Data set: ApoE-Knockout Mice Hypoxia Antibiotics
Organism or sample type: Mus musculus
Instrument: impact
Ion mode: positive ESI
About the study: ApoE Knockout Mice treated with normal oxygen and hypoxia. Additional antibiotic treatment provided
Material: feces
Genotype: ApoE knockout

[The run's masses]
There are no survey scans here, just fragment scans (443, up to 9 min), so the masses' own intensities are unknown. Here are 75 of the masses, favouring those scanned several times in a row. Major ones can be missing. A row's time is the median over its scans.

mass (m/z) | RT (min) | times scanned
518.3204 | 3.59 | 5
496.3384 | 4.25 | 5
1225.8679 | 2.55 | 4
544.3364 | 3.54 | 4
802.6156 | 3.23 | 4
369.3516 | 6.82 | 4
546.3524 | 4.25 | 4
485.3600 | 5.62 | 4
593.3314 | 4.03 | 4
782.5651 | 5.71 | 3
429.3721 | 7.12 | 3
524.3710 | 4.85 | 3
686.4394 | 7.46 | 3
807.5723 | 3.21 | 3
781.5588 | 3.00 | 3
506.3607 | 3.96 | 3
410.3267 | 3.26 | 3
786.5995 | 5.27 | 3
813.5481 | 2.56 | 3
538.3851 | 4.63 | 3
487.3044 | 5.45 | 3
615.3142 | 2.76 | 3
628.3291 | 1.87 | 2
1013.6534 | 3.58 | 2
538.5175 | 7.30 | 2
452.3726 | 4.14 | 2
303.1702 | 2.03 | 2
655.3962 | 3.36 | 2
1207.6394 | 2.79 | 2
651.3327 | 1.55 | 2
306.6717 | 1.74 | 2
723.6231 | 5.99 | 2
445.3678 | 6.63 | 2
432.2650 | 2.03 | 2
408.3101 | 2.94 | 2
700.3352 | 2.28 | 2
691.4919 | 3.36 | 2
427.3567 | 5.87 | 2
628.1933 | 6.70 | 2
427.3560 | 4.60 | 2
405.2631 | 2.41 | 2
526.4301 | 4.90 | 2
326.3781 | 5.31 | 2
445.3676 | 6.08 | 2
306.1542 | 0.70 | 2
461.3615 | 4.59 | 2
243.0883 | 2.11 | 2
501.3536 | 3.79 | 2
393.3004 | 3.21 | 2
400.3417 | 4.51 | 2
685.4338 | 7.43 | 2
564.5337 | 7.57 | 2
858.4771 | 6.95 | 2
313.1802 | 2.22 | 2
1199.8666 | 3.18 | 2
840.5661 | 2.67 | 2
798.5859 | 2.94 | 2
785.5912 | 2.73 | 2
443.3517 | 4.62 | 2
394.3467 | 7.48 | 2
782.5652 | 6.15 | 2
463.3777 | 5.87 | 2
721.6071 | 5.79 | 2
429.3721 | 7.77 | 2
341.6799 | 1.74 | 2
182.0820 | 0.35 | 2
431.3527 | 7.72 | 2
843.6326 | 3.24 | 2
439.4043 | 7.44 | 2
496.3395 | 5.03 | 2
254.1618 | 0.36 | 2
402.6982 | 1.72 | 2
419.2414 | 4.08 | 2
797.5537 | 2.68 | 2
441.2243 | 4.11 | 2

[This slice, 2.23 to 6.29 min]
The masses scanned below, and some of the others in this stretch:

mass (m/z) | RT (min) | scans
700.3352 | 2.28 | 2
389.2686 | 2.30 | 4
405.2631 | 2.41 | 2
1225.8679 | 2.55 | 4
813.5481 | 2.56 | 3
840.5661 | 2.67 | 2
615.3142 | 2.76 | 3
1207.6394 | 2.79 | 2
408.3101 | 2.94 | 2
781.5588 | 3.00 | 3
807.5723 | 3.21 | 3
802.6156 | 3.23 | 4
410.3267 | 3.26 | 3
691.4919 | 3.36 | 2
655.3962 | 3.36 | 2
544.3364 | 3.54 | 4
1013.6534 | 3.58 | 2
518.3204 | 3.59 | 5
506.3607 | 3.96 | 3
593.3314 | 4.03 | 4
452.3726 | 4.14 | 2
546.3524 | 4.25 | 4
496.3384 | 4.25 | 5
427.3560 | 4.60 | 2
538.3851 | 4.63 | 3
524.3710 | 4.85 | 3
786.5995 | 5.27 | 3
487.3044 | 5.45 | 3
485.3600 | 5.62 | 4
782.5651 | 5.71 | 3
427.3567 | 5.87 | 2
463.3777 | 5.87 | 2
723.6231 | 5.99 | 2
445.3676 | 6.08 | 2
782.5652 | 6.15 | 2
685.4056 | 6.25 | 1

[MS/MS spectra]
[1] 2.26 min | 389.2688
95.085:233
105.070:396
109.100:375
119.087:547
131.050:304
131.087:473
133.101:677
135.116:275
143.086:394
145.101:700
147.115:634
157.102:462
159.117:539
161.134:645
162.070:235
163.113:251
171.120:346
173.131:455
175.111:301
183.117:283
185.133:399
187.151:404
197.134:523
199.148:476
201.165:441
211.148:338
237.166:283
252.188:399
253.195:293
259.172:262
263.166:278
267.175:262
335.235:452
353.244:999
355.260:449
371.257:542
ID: Composition C24H37O4+; not identified further. Likely class: Steroids and steroid derivatives.
Assigned peaks:
  371.257 = C24H35O3+ (H2O lost)
  263.166 = C16H23O3+
  253.195 = C19H25+
  211.148 = C16H19+
  201.165 = C15H21+
  199.148 = C15H19+
  197.134 = C15H17+
  185.133 = C14H17+
  183.117 = C14H15+
  175.111 = C12H15O+
  163.113 = C11H15O+
  159.117 = C12H15+
  157.102 = C12H13+
  145.101 = C11H13+
  143.086 = C11H11+
  135.116 = C10H15+
  133.101 = C10H13+
  131.087 = C10H11+
  131.050 = C9H7O+
  119.087 = C9H11+
  105.070 = C8H9+
  95.085 = C7H11+

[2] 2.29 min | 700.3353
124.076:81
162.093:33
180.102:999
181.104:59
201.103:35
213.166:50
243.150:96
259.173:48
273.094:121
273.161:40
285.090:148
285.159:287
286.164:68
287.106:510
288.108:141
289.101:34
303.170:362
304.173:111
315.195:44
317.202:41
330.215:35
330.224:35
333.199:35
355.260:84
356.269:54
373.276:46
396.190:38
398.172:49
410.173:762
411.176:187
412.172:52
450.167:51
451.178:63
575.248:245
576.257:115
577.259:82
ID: Ion C35H50N5O8S+, likely [M+H]+ of C35H49N5O8S; structure open. Likely class: Tetrapyrroles and derivatives.
Ranked candidates for C35H49N5O8S [M+H]+:
  CCC1=C(C)C(Cc2[nH]c(Cc3[nH]c(CC4NC(=O)C(C)=C4CC)c(C)c3CCC(=O)O)c(CCC(=O)NCCS(=O)(=O)O)c2C)NC1=O (in silico), p=0.06
  CCC1=C(C)C(Cc2[nH]c(Cc3[nH]c(CC4NC(=O)C(C)=C4CC)c(C)c3CCC(=O)NCCS(=O)(=O)O)c(CCC(=O)O)c2C)NC1=O (in silico), p=0.05
  not listed, p=0.89
Assigned peaks:
  355.260 = C19H35N2O4+
  303.170 = C17H23N2O3+
  259.173 = C14H27O2S+
  243.150 = C15H19N2O+
  213.166 = C16H21+
  180.102 = C10H14NO2+
  124.076 = C7H10NO+

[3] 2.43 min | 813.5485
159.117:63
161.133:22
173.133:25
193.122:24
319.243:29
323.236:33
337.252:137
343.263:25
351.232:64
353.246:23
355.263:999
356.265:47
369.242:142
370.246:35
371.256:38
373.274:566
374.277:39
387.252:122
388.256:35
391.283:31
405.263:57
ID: Ion formula probably C48H77O10+. This ion alone may not settle the call.
Assigned peaks:
  405.263 = C24H37O5+
  387.252 = C24H35O4+
  373.274 = C24H37O3+
  369.242 = C24H33O3+
  355.263 = C24H35O2+
  351.232 = C24H31O2+
  337.252 = C24H33O+
  159.117 = C12H15+

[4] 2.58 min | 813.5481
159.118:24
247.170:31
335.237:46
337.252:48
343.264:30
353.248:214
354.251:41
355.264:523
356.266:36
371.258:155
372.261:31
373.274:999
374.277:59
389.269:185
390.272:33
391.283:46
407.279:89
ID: Ion formula probably C48H77O10+. A better scan would help confirm this.
Ranked candidates for C24H38O5 [2M+H]+:
  CC(CCC(=O)O)C1CCC2C3C(O)C(=O)C4CC(O)CCC4(C)C3CCC12C, p=0.10
  not listed, p=0.90
Assigned peaks:
  407.279 = C24H39O5+
  391.283 = C24H39O4+
  389.269 = C24H37O4+
  373.274 = C24H37O3+
  371.258 = C24H35O3+
  355.264 = C24H35O2+
  353.248 = C24H33O2+
  337.252 = C24H33O+
  335.237 = C24H31O+

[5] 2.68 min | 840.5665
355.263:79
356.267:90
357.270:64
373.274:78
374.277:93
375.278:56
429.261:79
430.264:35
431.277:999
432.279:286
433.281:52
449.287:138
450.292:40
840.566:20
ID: Ion formula probably C48H80NaO10+. The selected precursor is its M+1 isotope peak.

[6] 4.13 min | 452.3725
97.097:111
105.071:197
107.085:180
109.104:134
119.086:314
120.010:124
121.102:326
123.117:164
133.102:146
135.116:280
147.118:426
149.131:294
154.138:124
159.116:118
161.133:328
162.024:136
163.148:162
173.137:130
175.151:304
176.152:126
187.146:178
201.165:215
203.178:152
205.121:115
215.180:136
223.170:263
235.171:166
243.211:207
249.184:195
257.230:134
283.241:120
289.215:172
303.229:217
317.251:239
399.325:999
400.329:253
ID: [M+NH4]+ of C27H46O4; a weak lead is 3beta,7beta-Dihydroxy-5beta-cholestan-26-oic acid, CC(CCCC(C)C1CCC2C3C(O)CC4CC(O)CCC4(C)C3CCC12C)C(=O)O or something close to it. Likely class: Steroids and steroid derivatives.
Ranked candidates for C27H46O4 [M+NH4]+:
  3beta,7beta-Dihydroxy-5beta-cholestan-26-oic acid, CC(CCCC(C)C1CCC2C3C(O)CC4CC(O)CCC4(C)C3CCC12C)C(=O)O, p=0.25
  3beta,12alpha-Dihydroxy-5beta-cholestan-26-oic acid, CC(CCCC(C)C1CCC2C3CCC4CC(O)CCC4(C)C3CC(O)C12C)C(=O)O, p=0.08
  CCCC1(O)CC2CC(O)CCC2(C)C2CCC3(C)C(C(C)CCC(=O)O)CCC3C21, p=0.05
  CCC1C(O)C2C(CCC3(C)C(C(C)CCC(=O)O)CCC23C)C2(C)CCC(O)CC12, p=0.04
  not listed, p=0.58
Assigned peaks:
  399.325 = C27H43O2+ (2 H2O + NH3 lost)
  249.184 = C16H25O2+
  243.211 = C18H27+
  235.171 = C15H23O2+
  223.170 = C14H23O2+
  215.180 = C16H23+
  205.121 = C13H17O2+
  201.165 = C15H21+
  163.148 = C12H19+
  161.133 = C12H17+
  159.116 = C12H15+
  147.118 = C11H15+
  135.116 = C10H15+
  133.102 = C10H13+
  123.117 = C9H15+
  121.102 = C9H13+
  119.086 = C9H11+
  107.085 = C8H11+
  105.071 = C8H9+

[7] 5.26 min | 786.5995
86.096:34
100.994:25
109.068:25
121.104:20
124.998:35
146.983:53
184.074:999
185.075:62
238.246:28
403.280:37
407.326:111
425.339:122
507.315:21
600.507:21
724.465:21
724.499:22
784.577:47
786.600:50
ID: Composition C44H85NO8P+; not identified further. Likely class: Glycerophospholipids.
Assigned peaks:
  786.600 = C44H85NO8P+ (precursor)
  184.074 = C5H15NO4P+
  146.983 = C4H4O4P+

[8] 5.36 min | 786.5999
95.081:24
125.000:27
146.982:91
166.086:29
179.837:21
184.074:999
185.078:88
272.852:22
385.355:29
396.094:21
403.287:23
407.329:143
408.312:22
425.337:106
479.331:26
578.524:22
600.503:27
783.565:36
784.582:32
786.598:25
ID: Composition C44H85NO8P+; not identified further. Likely class: Glycerophospholipids.
Assigned peaks:
  786.598 = C44H85NO8P+ (precursor)
  184.074 = C5H15NO4P+

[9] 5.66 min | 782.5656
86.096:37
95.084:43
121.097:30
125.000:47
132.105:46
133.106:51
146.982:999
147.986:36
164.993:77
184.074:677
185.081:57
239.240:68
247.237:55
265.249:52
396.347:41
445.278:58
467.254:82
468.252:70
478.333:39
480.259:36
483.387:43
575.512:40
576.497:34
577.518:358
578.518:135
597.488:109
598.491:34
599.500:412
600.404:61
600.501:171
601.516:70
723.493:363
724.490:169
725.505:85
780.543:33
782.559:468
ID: Ion C42H82NNaO8P+, likely [M+Na]+ of C42H82NO8P; structure open. Likely class: Glycerophospholipids.
Assigned peaks:
  725.505 = C39H75NaO8P+ (C3H7N lost)
  724.490 = C38H72NNaO8P+ (C4H10 lost)
  723.493 = C39H73NaO8P+ (C3H9N lost)
  468.252 = C22H40NNaO6P+
  467.254 = C23H41NaO6P+
  265.249 = C16H34NaO+
  185.081 = C9H13O4+
  164.993 = C2H7NaO5P+
  146.982 = C2H5NaO4P+

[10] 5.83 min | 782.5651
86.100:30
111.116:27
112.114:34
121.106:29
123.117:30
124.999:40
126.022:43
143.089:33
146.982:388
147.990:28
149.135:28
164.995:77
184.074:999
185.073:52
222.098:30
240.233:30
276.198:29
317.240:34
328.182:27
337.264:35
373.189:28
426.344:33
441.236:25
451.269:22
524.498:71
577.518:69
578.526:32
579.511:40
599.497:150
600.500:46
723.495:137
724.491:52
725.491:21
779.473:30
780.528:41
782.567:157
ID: Composition C42H82NNaO8P+; not identified further. Likely class: Glycerophospholipids.
Assigned peaks:
  782.567 = C42H82NNaO8P+ (precursor)
  724.491 = C38H72NNaO8P+ (C4H10 lost)
  723.495 = C39H73NaO8P+ (C3H9N lost)
  146.982 = C2H5NaO4P+

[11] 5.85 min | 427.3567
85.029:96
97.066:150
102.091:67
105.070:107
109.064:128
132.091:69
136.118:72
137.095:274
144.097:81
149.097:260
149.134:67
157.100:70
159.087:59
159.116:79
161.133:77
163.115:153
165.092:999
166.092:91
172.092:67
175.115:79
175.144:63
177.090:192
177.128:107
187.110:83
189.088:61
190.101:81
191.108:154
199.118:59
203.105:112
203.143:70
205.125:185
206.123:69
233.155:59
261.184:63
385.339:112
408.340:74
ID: Composition C29H47O2+; not identified further. Likely class: Prenol lipids.
Ranked candidates for C29H46O2 [M+H]+:
  CC(C)=CCCC(C)=CCCC(C)CCCC1(C)CCc2c(C)c(O)c(C)c(C)c2O1, p=0.48
  not listed, p=0.52
Assigned peaks:
  261.184 = C17H25O2+
  233.155 = C15H21O2+
  203.143 = C14H19O+
  191.108 = C12H15O2+
  177.128 = C12H17O+
  177.090 = C11H13O2+
  165.092 = C10H13O2+
  161.133 = C12H17+
  159.116 = C12H15+
  157.100 = C12H13+
  149.134 = C11H17+
  149.097 = C10H13O+
  137.095 = C9H13O+
  109.064 = C7H9O+
  105.070 = C8H9+
  97.066 = C6H9O+
  85.029 = C4H5O2+

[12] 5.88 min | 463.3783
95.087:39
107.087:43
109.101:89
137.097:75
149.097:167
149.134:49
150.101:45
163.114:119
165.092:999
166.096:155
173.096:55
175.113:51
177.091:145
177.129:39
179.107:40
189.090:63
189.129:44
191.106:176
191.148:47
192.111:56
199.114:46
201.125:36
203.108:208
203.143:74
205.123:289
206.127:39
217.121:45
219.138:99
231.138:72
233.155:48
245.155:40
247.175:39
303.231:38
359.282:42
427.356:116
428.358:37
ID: Ion C29H51O4+, likely [M+H]+ of C29H50O4; structure open.
Ranked candidates for C29H50O4 [M+H]+:
  Cc1c(C)c2c(c(C)c1O)CCC(C)(CCCC(C)CCCC(C)(O)CCCC(C)(C)O)O2, p=0.22
  Cc1c(C)c2c(c(C)c1O)CCC(C)(CCCC(C)CC(O)CC(C)CCCC(C)(C)O)O2, p=0.05
  CC1=C(C)C(=O)C(CCC(C)(O)CCCC(C)CCCC(C)CCCC(C)CO)=C(C)C1=O, p=0.04
  not listed, p=0.69
Assigned peaks:
  427.356 = C29H47O2+ (2 H2O lost)
  245.155 = C16H21O2+
  233.155 = C15H21O2+
  231.138 = C15H19O2+
  219.138 = C14H19O2+
  205.123 = C13H17O2+
  203.143 = C14H19O+
  203.108 = C13H15O2+
  199.114 = C14H15O+
  191.106 = C12H15O2+
  189.129 = C13H17O+
  189.090 = C12H13O2+
  179.107 = C11H15O2+
  177.091 = C11H13O2+
  175.113 = C12H15O+
  173.096 = C12H13O+
  165.092 = C10H13O2+
  149.097 = C10H13O+
  137.097 = C9H13O+
  109.101 = C8H13+
  107.087 = C8H11+

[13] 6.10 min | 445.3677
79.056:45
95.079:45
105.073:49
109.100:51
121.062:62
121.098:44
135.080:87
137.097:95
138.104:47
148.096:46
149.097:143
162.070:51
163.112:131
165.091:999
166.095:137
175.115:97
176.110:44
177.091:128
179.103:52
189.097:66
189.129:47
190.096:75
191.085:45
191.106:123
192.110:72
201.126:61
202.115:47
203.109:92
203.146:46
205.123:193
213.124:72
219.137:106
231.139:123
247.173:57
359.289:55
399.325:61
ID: Composition C29H49O3+; not identified further. Likely class: Prenol lipids.
Ranked candidates for C29H48O3 [M+H]+:
  Cc1c(C)c2c(c(C)c1O)CC(=O)C(C)(CCCC(C)CCCC(C)CCCC(C)C)O2, p=0.07
  Cc1c(C)c2c(c(C)c1O)CCC(C)(CCCC(C)CCCC(C)CCCC(C)C=O)O2 (in silico), p=0.05
  not listed, p=0.88
Assigned peaks:
  399.325 = C27H43O2+ (C2H6O lost)
  231.139 = C15H19O2+
  219.137 = C14H19O2+
  205.123 = C13H17O2+
  201.126 = C14H17O+
  191.106 = C12H15O2+
  189.129 = C13H17O+
  177.091 = C11H13O2+
  165.091 = C10H13O2+
  163.112 = C11H15O+
  149.097 = C10H13O+
  137.097 = C9H13O+
  135.080 = C9H11O+
  109.100 = C8H13+

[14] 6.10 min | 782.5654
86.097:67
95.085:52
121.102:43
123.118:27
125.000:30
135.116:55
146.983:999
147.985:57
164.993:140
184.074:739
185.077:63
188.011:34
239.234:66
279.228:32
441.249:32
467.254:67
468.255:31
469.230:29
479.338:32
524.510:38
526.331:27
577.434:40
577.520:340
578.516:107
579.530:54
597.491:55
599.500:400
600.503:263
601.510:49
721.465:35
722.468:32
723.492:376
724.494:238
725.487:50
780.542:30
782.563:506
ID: Ion C42H82NNaO8P+, likely [M+Na]+ of C42H82NO8P; structure open. Likely class: Glycerophospholipids.
Assigned peaks:
  782.563 = C42H82NNaO8P+ (precursor)
  724.494 = C38H72NNaO8P+ (C4H10 lost)
  723.492 = C39H73NaO8P+ (C3H9N lost)
  467.254 = C23H41NaO6P+
  164.993 = C2H7NaO5P+
  146.983 = C2H5NaO4P+
  121.102 = C9H13+
  95.085 = C7H11+
  86.097 = C5H12N+

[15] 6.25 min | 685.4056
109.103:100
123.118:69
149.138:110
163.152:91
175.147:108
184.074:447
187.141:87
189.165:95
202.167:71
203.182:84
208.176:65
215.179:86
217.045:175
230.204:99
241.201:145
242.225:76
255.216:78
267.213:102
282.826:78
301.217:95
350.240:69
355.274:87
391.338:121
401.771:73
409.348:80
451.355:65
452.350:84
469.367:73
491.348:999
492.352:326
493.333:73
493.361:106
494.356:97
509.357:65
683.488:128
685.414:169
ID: Fragments with one fitting formula: 123.118 C9H15+, 109.103 C8H13+.

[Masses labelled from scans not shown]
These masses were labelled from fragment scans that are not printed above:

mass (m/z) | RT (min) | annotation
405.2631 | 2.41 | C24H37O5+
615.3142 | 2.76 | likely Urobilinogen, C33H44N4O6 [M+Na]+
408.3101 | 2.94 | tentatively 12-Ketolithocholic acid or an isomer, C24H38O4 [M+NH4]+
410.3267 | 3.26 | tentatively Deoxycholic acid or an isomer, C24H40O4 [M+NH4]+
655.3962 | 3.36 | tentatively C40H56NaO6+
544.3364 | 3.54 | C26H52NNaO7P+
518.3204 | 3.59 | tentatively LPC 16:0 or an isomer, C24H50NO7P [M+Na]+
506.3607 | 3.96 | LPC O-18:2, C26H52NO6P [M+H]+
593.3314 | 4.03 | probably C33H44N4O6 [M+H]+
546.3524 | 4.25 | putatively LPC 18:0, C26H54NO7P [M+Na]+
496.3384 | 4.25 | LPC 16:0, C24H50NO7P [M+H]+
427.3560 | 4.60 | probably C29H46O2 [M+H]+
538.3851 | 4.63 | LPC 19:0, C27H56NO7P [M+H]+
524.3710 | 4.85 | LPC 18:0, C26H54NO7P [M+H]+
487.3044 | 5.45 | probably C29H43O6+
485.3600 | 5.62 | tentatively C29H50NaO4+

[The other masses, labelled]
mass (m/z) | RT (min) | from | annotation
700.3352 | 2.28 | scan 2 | probably C35H49N5O8S [M+H]+
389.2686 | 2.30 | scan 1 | C24H37O4+
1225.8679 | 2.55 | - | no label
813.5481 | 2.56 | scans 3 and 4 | tentatively C48H77O10+
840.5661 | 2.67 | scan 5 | perhaps an isotope peak of C48H80NaO10+
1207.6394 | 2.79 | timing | probably [2M+Na]+ of the molecule that gives 615.3142 (likely Urobilinogen)
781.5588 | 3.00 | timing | probably [2M+H]+ of the molecule that gives 408.3101 (tentatively 12-Ketolithocholic acid or an isomer)
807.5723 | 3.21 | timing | probably [2M+Na]+ of the molecule that gives 410.3267 (tentatively Deoxycholic acid or an isomer)
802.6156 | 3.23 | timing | probably [2M+NH4]+ of the molecule that gives 410.3267 (tentatively Deoxycholic acid or an isomer)
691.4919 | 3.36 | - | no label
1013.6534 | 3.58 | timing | probably [2M+Na]+ of the molecule that gives 518.3204 (tentatively LPC 16:0 or an isomer)
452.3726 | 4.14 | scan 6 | tentatively 3beta,7beta-Dihydroxy-5beta-cholestan-26-oic acid or an isomer, C27H46O4 [M+NH4]+
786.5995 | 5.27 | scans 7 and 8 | C44H85NO8P+
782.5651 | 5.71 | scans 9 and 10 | probably C42H82NO8P [M+Na]+
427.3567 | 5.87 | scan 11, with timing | probably [M+H-2H2O]+ of the molecule that gives 463.3777 (C29H50O4)
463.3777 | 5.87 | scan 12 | probably C29H50O4 [M+H]+
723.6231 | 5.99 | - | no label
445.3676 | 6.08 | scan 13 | C29H49O3+
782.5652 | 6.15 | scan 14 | probably C42H82NO8P [M+Na]+
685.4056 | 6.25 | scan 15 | no label

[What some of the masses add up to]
- At 2.76 min, 2 masses probably come from one molecule, likely Urobilinogen (C33H44N4O6): 615.3142 [M+Na]+ and 1207.6394 [2M+Na]+.
- At 2.94 min, 2 masses probably come from one molecule, tentatively 12-Ketolithocholic acid or an isomer (C24H38O4): 408.3101 [M+NH4]+ and 781.5588 [2M+H]+.
- At 3.26 min, 3 masses probably come from one molecule, tentatively Deoxycholic acid or an isomer (C24H40O4): 410.3267 [M+NH4]+, 807.5723 [2M+Na]+ and 802.6156 [2M+NH4]+.
- At 3.59 min, 2 masses probably come from one molecule, tentatively LPC 16:0 or an isomer (C24H50NO7P): 518.3204 [M+Na]+ and 1013.6534 [2M+Na]+.
- At 5.87 min, 2 masses probably come from one molecule, C29H50O4: 463.3777 [M+H]+ and 427.3567 [M+H-2H2O]+.